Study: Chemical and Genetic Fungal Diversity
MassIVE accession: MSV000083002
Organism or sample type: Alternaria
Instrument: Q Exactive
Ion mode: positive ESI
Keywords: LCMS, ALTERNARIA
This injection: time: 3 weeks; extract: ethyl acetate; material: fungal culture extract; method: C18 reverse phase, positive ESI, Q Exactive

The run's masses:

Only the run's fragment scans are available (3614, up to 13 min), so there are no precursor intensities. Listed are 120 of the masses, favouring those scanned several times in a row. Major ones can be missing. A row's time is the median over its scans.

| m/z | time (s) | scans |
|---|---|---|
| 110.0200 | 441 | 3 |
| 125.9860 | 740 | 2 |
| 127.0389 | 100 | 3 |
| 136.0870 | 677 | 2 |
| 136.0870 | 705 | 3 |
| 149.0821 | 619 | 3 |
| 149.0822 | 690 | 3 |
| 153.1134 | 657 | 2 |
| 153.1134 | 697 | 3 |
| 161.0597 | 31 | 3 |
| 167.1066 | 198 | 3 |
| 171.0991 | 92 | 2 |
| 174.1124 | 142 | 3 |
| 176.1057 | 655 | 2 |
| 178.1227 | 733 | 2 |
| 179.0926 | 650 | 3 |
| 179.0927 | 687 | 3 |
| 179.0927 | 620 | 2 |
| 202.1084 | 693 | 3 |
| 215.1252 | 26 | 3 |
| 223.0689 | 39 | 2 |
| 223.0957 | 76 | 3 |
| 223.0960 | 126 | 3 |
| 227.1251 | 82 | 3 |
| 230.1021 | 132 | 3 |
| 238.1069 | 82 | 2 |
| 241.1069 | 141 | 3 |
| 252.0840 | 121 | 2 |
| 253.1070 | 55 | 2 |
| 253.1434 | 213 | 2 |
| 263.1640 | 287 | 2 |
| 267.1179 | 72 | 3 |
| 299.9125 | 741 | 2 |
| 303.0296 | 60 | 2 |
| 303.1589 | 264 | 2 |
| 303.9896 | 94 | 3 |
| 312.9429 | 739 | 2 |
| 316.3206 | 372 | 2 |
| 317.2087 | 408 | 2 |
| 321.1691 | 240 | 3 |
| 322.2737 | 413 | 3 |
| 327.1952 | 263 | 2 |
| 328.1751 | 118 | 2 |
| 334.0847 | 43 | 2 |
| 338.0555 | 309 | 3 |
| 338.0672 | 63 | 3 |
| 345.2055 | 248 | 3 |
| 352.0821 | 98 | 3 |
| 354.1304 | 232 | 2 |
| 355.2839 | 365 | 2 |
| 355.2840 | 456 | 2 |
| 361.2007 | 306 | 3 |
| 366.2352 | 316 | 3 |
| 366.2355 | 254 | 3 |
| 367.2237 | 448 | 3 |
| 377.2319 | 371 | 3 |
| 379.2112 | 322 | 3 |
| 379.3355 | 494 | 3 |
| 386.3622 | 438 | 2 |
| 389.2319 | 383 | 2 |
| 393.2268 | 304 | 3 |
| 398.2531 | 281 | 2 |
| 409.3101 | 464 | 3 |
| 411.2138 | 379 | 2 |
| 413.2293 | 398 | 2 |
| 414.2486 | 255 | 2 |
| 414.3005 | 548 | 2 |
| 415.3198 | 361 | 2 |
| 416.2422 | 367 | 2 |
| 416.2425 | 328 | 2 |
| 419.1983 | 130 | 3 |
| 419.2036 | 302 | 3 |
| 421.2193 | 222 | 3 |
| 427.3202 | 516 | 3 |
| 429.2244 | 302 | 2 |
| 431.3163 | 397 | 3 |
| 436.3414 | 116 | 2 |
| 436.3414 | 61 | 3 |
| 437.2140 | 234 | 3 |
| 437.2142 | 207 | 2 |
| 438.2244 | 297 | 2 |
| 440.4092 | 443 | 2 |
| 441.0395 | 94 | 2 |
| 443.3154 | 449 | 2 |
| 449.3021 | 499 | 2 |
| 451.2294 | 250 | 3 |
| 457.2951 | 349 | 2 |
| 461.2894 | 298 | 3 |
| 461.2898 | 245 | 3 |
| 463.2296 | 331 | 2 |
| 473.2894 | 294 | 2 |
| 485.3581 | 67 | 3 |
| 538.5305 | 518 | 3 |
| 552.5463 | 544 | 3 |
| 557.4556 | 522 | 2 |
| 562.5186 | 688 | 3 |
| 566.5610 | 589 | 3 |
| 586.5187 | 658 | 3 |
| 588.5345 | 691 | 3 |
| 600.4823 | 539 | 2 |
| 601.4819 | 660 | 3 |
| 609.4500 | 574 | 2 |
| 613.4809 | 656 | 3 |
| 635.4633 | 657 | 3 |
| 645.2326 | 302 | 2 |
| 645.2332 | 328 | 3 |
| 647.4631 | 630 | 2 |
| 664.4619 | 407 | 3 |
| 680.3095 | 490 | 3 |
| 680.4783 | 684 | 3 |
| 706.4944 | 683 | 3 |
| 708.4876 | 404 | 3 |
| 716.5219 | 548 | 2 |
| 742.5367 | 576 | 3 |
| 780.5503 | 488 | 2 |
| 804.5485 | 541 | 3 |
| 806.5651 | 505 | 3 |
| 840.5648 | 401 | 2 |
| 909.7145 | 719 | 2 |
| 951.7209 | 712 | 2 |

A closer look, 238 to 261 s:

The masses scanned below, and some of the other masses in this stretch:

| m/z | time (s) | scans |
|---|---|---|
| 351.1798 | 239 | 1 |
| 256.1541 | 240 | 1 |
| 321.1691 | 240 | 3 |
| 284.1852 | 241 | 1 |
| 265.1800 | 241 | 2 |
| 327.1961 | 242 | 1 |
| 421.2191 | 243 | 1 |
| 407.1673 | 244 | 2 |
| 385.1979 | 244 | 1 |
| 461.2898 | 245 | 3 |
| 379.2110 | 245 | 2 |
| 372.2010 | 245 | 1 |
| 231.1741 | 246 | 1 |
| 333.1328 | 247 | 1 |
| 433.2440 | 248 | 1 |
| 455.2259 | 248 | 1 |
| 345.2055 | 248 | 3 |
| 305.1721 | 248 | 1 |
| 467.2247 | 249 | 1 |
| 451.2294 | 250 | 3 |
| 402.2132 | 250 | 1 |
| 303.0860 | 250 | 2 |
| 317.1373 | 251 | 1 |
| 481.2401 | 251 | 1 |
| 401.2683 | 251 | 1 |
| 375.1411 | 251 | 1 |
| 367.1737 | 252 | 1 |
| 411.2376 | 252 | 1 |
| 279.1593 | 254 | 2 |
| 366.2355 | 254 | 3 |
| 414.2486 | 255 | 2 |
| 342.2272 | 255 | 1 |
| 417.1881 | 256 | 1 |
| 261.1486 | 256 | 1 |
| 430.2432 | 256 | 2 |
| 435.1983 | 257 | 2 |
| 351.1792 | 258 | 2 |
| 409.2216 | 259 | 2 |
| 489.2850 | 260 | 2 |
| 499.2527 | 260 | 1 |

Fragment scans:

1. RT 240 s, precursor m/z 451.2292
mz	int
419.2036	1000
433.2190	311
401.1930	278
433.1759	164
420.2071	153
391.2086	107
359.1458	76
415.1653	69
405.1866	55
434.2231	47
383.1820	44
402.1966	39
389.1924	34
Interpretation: Mass differences fit H2O to 433.2190, CH4O to 419.2036, C2H4O2 to 391.2086.

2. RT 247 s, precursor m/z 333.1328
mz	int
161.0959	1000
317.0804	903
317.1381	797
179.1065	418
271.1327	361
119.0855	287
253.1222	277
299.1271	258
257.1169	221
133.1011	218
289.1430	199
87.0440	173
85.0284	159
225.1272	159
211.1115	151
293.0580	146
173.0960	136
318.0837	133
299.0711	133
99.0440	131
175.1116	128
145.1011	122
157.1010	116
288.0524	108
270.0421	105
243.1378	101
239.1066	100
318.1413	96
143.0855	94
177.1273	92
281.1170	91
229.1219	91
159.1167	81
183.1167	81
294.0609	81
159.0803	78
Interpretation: Tentative composition C18H21O6+. Confidence 0.84.
Fragment ions:
  289.1430: C17H21O4+
  271.1327: C17H19O3+
  257.1169: C16H17O3+
  253.1222: C17H17O2+
  243.1378: C16H19O2+
  239.1066: C16H15O2+
  229.1219: C15H17O2+
  225.1272: C16H17O+
  211.1115: C15H15O+
  183.1167: C14H15+
  179.1065: C11H15O2+
  177.1273: C12H17O+
  175.1116: C12H15O+
  173.0960: C12H13O+
  161.0959: C11H13O+
  159.1167: C12H15+
  159.0803: C11H11O+
  157.1010: C12H13+
  145.1011: C11H13+
  143.0855: C11H11+
  133.1011: C10H13+
  119.0855: C9H11+
  99.0440: C5H7O2+
  87.0440: C4H7O2+
  85.0284: C4H5O2+

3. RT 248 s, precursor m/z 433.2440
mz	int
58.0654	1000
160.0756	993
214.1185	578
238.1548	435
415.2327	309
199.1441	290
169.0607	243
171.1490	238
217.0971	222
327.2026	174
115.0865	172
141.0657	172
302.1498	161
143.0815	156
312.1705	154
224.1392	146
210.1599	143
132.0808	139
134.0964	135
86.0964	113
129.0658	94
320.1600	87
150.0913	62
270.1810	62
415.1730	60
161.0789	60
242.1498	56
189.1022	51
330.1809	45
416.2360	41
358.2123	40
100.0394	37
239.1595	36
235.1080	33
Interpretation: [M+H]+ of C22H32N4O5; a weak lead is CC(C)CC1NC(=O)C(C)N(C)C(=O)CNC(=O)C(C(O)c2ccccc2)N(C)C1=O or something close to it. Confidence 0.66. Class: Carboxylic acids and derivatives.
Fragment ions:
  415.2327: C22H31N4O4+
  330.1809: C18H24N3O3+
  327.2026: C15H27N4O4+
  320.1600: C16H22N3O4+
  312.1705: C18H22N3O2+
  302.1498: C16H20N3O3+
  270.1810: C13H24N3O3+
  242.1498: C11H20N3O3+
  238.1548: C12H20N3O2+
  224.1392: C11H18N3O2+
  217.0971: C12H13N2O2+
  214.1185: C9H16N3O3+
  210.1599: C11H20N3O+
  199.1441: C10H19N2O2+
  189.1022: C11H13N2O+
  171.1490: C9H19N2O+
  169.0607: C7H9N2O3+
  160.0756: C10H10NO+
  150.0913: C9H12NO+
  143.0815: C6H11N2O2+
  141.0657: C6H9N2O2+
  134.0964: C9H12N+
  132.0808: C9H10N+
  129.0658: C5H9N2O2+
  115.0865: C5H11N2O+
  86.0964: C5H12N+
  58.0654: C3H8N+

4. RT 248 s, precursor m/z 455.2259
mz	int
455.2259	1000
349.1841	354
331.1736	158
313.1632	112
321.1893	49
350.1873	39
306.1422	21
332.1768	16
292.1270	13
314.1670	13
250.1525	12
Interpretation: Comes out with scan 3, and the two masses fit one molecule, C22H32N4O5, as [M+H]+ there and [M+Na]+ here. [M+Na]+ of C22H32N4O5; a weak lead is CC(C)CC1NC(=O)C(C)N(C)C(=O)CNC(=O)C(C(O)c2ccccc2)N(C)C1=O or something close to it. Confidence 0.52.
Fragment ions:
  455.2259: precursor
  349.1841: C15H26N4NaO4+
  331.1736: C15H24N4NaO3+
  321.1893: C14H26N4NaO3+
  313.1632: C15H22N4NaO2+
  306.1422: C13H21N3NaO4+

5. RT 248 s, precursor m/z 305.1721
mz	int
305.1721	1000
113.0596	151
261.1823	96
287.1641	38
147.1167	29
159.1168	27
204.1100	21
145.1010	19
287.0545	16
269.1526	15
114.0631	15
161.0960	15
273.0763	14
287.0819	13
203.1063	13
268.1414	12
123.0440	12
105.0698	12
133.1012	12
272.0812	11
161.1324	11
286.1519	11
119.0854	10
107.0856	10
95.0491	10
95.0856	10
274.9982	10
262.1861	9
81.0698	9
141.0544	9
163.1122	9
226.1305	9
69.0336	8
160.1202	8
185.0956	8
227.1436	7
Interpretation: Tentative composition C16H26NaO4+. Confidence 0.68.
Fragment ions:
  305.1721: precursor
  261.1823: C15H26NaO2+
  227.1436: C16H19O+
  203.1063: C13H15O2+
  185.0956: C13H13O+
  163.1122: C11H15O+
  161.1324: C12H17+
  161.0960: C11H13O+
  159.1168: C12H15+
  147.1167: C11H15+
  145.1010: C11H13+
  141.0544: C7H9O3+
  133.1012: C10H13+
  123.0440: C7H7O2+
  119.0854: C9H11+
  113.0596: C6H9O2+
  107.0856: C8H11+
  105.0698: C8H9+
  95.0856: C7H11+
  95.0491: C6H7O+
  81.0698: C6H9+
  69.0336: C4H5O+

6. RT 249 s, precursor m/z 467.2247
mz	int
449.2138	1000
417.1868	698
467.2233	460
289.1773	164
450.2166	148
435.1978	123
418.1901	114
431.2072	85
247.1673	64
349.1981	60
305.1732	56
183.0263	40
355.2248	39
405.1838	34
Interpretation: C22H36NaO9+; most likely C22H36O9 as [M+Na]+. No structure assigned. Confidence 0.92.
Fragment ions:
  467.2233: precursor
  449.2138: C22H34NaO8+
  435.1978: C21H32NaO8+
  349.1981: C18H30NaO5+
  305.1732: C16H26NaO4+
  289.1773: C16H26NaO3+
  247.1673: C14H24NaO2+
  183.0263: C6H8NaO5+

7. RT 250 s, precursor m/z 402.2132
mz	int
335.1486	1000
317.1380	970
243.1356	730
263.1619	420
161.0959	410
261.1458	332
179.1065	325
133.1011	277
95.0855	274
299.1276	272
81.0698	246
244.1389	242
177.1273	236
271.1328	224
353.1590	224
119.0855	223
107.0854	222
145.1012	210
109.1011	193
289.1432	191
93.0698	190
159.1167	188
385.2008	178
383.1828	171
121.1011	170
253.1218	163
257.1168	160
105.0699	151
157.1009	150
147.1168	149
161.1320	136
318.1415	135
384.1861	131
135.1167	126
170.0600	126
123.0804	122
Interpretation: C19H32NO8+; most likely C19H28O8 as [M+NH4]+. No structure assigned. A better scan would help confirm this. Confidence 0.82.
Fragment ions:
  353.1590: C18H25O7+
  335.1486: C18H23O6+
  317.1380: C18H21O5+
  299.1276: C18H19O4+
  289.1432: C17H21O4+
  271.1328: C17H19O3+
  257.1168: C16H17O3+
  253.1218: C17H17O2+
  179.1065: C11H15O2+
  177.1273: C12H17O+
  170.0600: C11H8NO+
  161.1320: C12H17+
  161.0959: C11H13O+
  159.1167: C12H15+
  157.1009: C12H13+
  147.1168: C11H15+
  145.1012: C11H13+
  135.1167: C10H15+
  133.1011: C10H13+
  123.0804: C8H11O+
  119.0855: C9H11+
  109.1011: C8H13+
  107.0854: C8H11+
  105.0699: C8H9+
  95.0855: C7H11+
  93.0698: C7H9+
  81.0698: C6H9+

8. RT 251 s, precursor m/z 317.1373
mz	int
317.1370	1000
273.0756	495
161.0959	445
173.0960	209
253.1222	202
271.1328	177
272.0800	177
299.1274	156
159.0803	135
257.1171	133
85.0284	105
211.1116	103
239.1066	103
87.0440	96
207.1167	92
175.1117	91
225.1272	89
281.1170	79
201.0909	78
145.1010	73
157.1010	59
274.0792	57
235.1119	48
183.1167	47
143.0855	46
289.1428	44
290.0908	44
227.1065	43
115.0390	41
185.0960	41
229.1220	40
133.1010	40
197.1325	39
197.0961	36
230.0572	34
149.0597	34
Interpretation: Tentative composition C18H21O5+. Another ion of the same compound would help confirm this. Confidence 0.51.
Fragment ions:
  317.1370: precursor
  299.1274: C18H19O4+
  289.1428: C17H21O4+
  281.1170: C18H17O3+
  273.0756: C15H13O5+
  271.1328: C17H19O3+
  257.1171: C16H17O3+
  253.1222: C17H17O2+
  239.1066: C16H15O2+
  235.1119: C17H15O+
  229.1220: C15H17O2+
  227.1065: C15H15O2+
  225.1272: C16H17O+
  211.1116: C15H15O+
  207.1167: C16H15+
  201.0909: C13H13O2+
  197.1325: C15H17+
  197.0961: C14H13O+
  185.0960: C13H13O+
  183.1167: C14H15+
  175.1117: C12H15O+
  173.0960: C12H13O+
  161.0959: C11H13O+
  159.0803: C11H11O+
  157.1010: C12H13+
  149.0597: C9H9O2+
  145.1010: C11H13+
  143.0855: C11H11+
  133.1010: C10H13+
  115.0390: C5H7O3+
  87.0440: C4H7O2+
  85.0284: C4H5O2+

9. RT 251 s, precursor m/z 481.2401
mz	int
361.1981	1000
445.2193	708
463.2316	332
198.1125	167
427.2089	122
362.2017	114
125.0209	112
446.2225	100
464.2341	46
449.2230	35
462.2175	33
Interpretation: C23H38NaO9+; most likely C23H38O9 as [M+Na]+. No structure assigned. A better scan would help confirm this. Confidence 0.83.
Fragment ions:
  361.1981: C19H30NaO5+
  125.0209: C4H6NaO3+

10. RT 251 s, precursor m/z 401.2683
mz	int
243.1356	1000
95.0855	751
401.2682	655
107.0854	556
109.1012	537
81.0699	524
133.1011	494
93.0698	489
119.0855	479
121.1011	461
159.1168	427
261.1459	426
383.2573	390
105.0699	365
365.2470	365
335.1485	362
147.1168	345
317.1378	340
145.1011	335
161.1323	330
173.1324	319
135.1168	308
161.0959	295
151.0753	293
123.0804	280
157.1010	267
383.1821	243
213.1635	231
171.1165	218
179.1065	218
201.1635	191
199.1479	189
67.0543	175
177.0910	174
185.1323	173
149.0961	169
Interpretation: Ion formula C25H37O4+; adduct and structure open. Confidence 1.00.
Fragment ions:
  401.2682: precursor
  383.2573: C25H35O3+
  365.2470: C25H33O2+
  213.1635: C16H21+
  201.1635: C15H21+
  199.1479: C15H19+
  185.1323: C14H17+
  179.1065: C11H15O2+
  177.0910: C11H13O2+
  173.1324: C13H17+
  171.1165: C13H15+
  161.1323: C12H17+
  161.0959: C11H13O+
  159.1168: C12H15+
  157.1010: C12H13+
  151.0753: C9H11O2+
  149.0961: C10H13O+
  147.1168: C11H15+
  145.1011: C11H13+
  135.1168: C10H15+
  133.1011: C10H13+
  123.0804: C8H11O+
  119.0855: C9H11+
  109.1012: C8H13+
  107.0854: C8H11+
  105.0699: C8H9+
  95.0855: C7H11+
  93.0698: C7H9+
  81.0699: C6H9+
  67.0543: C5H7+

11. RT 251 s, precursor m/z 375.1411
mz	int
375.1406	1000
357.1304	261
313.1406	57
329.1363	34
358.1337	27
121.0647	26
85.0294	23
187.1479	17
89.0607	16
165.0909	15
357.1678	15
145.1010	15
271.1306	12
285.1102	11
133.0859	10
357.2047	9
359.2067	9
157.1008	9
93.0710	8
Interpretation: C18H24NaO7+; most likely C18H24O7 as [M+Na]+. No structure assigned. Confidence 0.98.
Fragment ions:
  375.1406: precursor
  357.1304: C18H22NaO6+
  329.1363: C17H22NaO5+
  313.1406: C17H22NaO4+
  285.1102: C15H18NaO4+
  271.1306: C15H20NaO3+
  187.1479: C14H19+
  165.0909: C10H13O2+
  145.1010: C11H13+
  121.0647: C8H9O+

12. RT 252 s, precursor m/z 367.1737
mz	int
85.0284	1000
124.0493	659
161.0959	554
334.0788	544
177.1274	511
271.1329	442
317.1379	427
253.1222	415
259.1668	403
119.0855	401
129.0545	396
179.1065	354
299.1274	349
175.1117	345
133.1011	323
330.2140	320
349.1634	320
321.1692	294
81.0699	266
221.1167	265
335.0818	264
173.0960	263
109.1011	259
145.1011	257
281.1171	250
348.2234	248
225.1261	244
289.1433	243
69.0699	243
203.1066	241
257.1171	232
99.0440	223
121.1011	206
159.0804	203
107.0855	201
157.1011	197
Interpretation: C19H27O7+; most likely C19H26O7 as [M+H]+. No structure assigned. Confidence 0.83.
Fragment ions:
  349.1634: C19H25O6+
  321.1692: C18H25O5+
  317.1379: C18H21O5+
  299.1274: C18H19O4+
  289.1433: C17H21O4+
  281.1171: C18H17O3+
  271.1329: C17H19O3+
  257.1171: C16H17O3+
  253.1222: C17H17O2+
  221.1167: C13H17O3+
  203.1066: C13H15O2+
  179.1065: C11H15O2+
  177.1274: C12H17O+
  175.1117: C12H15O+
  173.0960: C12H13O+
  161.0959: C11H13O+
  159.0804: C11H11O+
  157.1011: C12H13+
  145.1011: C11H13+
  133.1011: C10H13+
  129.0545: C6H9O3+
  119.0855: C9H11+
  109.1011: C8H13+
  107.0855: C8H11+
  99.0440: C5H7O2+
  85.0284: C4H5O2+
  81.0699: C6H9+
  69.0699: C5H9+

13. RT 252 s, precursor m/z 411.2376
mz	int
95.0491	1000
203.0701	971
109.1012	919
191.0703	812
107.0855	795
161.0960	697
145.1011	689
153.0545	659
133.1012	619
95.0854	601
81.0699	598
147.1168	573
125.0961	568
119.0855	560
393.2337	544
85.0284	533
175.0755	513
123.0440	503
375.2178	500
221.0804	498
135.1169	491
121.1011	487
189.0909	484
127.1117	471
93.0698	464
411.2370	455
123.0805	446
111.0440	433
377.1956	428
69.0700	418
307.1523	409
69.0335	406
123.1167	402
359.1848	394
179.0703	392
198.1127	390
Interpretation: C22H35O7+; most likely C22H34O7 as [M+H]+. No structure assigned. Confidence 0.93.
Fragment ions:
  411.2370: precursor
  377.1956: C21H29O6+
  359.1848: C21H27O5+
  221.0804: C12H13O4+
  203.0701: C12H11O3+
  191.0703: C11H11O3+
  189.0909: C12H13O2+
  179.0703: C10H11O3+
  175.0755: C11H11O2+
  161.0960: C11H13O+
  153.0545: C8H9O3+
  147.1168: C11H15+
  145.1011: C11H13+
  135.1169: C10H15+
  133.1012: C10H13+
  127.1117: C8H15O+
  125.0961: C8H13O+
  123.1167: C9H15+
  123.0805: C8H11O+
  123.0440: C7H7O2+
  119.0855: C9H11+
  111.0440: C6H7O2+
  109.1012: C8H13+
  107.0855: C8H11+
  95.0854: C7H11+
  95.0491: C6H7O+
  93.0698: C7H9+
  85.0284: C4H5O2+
  81.0699: C6H9+
  69.0700: C5H9+
  69.0335: C4H5O+

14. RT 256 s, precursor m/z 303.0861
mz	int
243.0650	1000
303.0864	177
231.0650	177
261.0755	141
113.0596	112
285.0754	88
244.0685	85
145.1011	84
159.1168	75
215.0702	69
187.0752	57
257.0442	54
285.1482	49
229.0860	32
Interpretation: Ion formula C16H15O6+; adduct and structure open. Confidence 1.00.
Fragment ions:
  303.0864: precursor
  285.0754: C16H13O5+
  261.0755: C14H13O5+
  257.0442: C14H9O5+
  243.0650: C14H11O4+
  231.0650: C13H11O4+
  215.0702: C13H11O3+
  187.0752: C12H11O2+
  113.0596: C6H9O2+

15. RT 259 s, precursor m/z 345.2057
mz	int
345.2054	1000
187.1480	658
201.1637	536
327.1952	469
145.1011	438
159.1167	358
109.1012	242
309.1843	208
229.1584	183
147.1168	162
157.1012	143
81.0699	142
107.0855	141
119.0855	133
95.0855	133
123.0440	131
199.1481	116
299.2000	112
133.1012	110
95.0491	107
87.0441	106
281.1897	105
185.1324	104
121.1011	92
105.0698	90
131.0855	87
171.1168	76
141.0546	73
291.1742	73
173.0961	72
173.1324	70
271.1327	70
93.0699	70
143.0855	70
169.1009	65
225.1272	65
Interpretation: Ion formula C21H29O4+; adduct and structure open. Confidence 1.00.
Fragment ions:
  345.2054: precursor
  327.1952: C21H27O3+
  309.1843: C21H25O2+
  299.2000: C20H27O2+
  291.1742: C21H23O+
  281.1897: C20H25O+
  271.1327: C17H19O3+
  229.1584: C16H21O+
  225.1272: C16H17O+
  201.1637: C15H21+
  199.1481: C15H19+
  187.1480: C14H19+
  185.1324: C14H17+
  173.1324: C13H17+
  173.0961: C12H13O+
  171.1168: C13H15+
  169.1009: C13H13+
  159.1167: C12H15+
  157.1012: C12H13+
  147.1168: C11H15+
  145.1011: C11H13+
  143.0855: C11H11+
  141.0546: C7H9O3+
  133.1012: C10H13+
  131.0855: C10H11+
  123.0440: C7H7O2+
  119.0855: C9H11+
  109.1012: C8H13+
  107.0855: C8H11+
  105.0698: C8H9+
  95.0855: C7H11+
  95.0491: C6H7O+
  93.0699: C7H9+
  87.0441: C4H7O2+
  81.0699: C6H9+

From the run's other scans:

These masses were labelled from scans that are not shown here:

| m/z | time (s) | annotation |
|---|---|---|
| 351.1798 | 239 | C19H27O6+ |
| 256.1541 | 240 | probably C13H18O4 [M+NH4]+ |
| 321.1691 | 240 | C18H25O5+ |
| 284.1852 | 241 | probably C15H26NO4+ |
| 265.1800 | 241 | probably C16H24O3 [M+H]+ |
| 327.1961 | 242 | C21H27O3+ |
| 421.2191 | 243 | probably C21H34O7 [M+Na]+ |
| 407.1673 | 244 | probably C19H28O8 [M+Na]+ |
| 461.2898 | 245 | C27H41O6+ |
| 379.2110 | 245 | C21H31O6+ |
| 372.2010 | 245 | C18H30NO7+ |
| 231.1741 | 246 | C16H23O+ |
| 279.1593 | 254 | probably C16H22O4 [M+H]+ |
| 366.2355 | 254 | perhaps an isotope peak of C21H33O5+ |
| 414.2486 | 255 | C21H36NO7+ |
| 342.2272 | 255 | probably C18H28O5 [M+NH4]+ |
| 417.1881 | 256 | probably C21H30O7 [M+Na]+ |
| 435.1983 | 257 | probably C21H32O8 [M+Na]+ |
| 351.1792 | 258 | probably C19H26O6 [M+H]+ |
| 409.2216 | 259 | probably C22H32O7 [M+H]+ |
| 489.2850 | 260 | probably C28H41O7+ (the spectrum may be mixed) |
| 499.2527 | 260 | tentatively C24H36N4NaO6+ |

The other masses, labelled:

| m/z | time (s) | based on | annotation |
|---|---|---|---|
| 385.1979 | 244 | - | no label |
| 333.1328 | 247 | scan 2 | tentatively C18H21O6+ |
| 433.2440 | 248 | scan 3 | tentatively CC(C)CC1NC(=O)C(C)N(C)C(=O)CNC(=O)C(C(O)c2ccccc2)N(C)C1=O or an isomer, C22H32N4O5 [M+H]+ |
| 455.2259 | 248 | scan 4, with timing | probably [M+Na]+ of the molecule that gives 433.2440 (C22H32N4O5) |
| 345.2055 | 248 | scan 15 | C21H29O4+ |
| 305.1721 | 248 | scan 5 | tentatively C16H26NaO4+ |
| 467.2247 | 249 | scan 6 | probably C22H36O9 [M+Na]+ |
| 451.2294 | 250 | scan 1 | no label |
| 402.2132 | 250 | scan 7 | probably C19H28O8 [M+NH4]+ |
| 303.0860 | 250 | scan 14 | C16H15O6+ |
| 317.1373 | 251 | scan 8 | tentatively C18H21O5+ |
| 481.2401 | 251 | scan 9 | probably C23H38O9 [M+Na]+ |
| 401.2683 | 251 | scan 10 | C25H37O4+ |
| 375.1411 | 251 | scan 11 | probably C18H24O7 [M+Na]+ |
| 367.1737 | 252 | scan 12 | probably C19H26O7 [M+H]+ |
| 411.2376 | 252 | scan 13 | probably C22H34O7 [M+H]+ |
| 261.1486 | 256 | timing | probably [M+H-H2O]+ of the molecule that gives 279.1593 (C16H22O4) |
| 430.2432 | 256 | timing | probably [M+NH4]+ of the molecule that gives 435.1983 (C21H32O8) |

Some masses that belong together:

- At 248 s, 2 masses probably come from one molecule, tentatively CC(C)CC1NC(=O)C(C)N(C)C(=O)CNC(=O)C(C(O)c2ccccc2)N(C)C1=O or an isomer (C22H32N4O5): 433.2440 [M+H]+ and 455.2259 [M+Na]+.
- At 254 s, 2 masses probably come from one molecule, C16H22O4: 279.1593 [M+H]+ and 261.1486 [M+H-H2O]+.
- At 257 s, 2 masses probably come from one molecule, C21H32O8: 435.1983 [M+Na]+ and 430.2432 [M+NH4]+.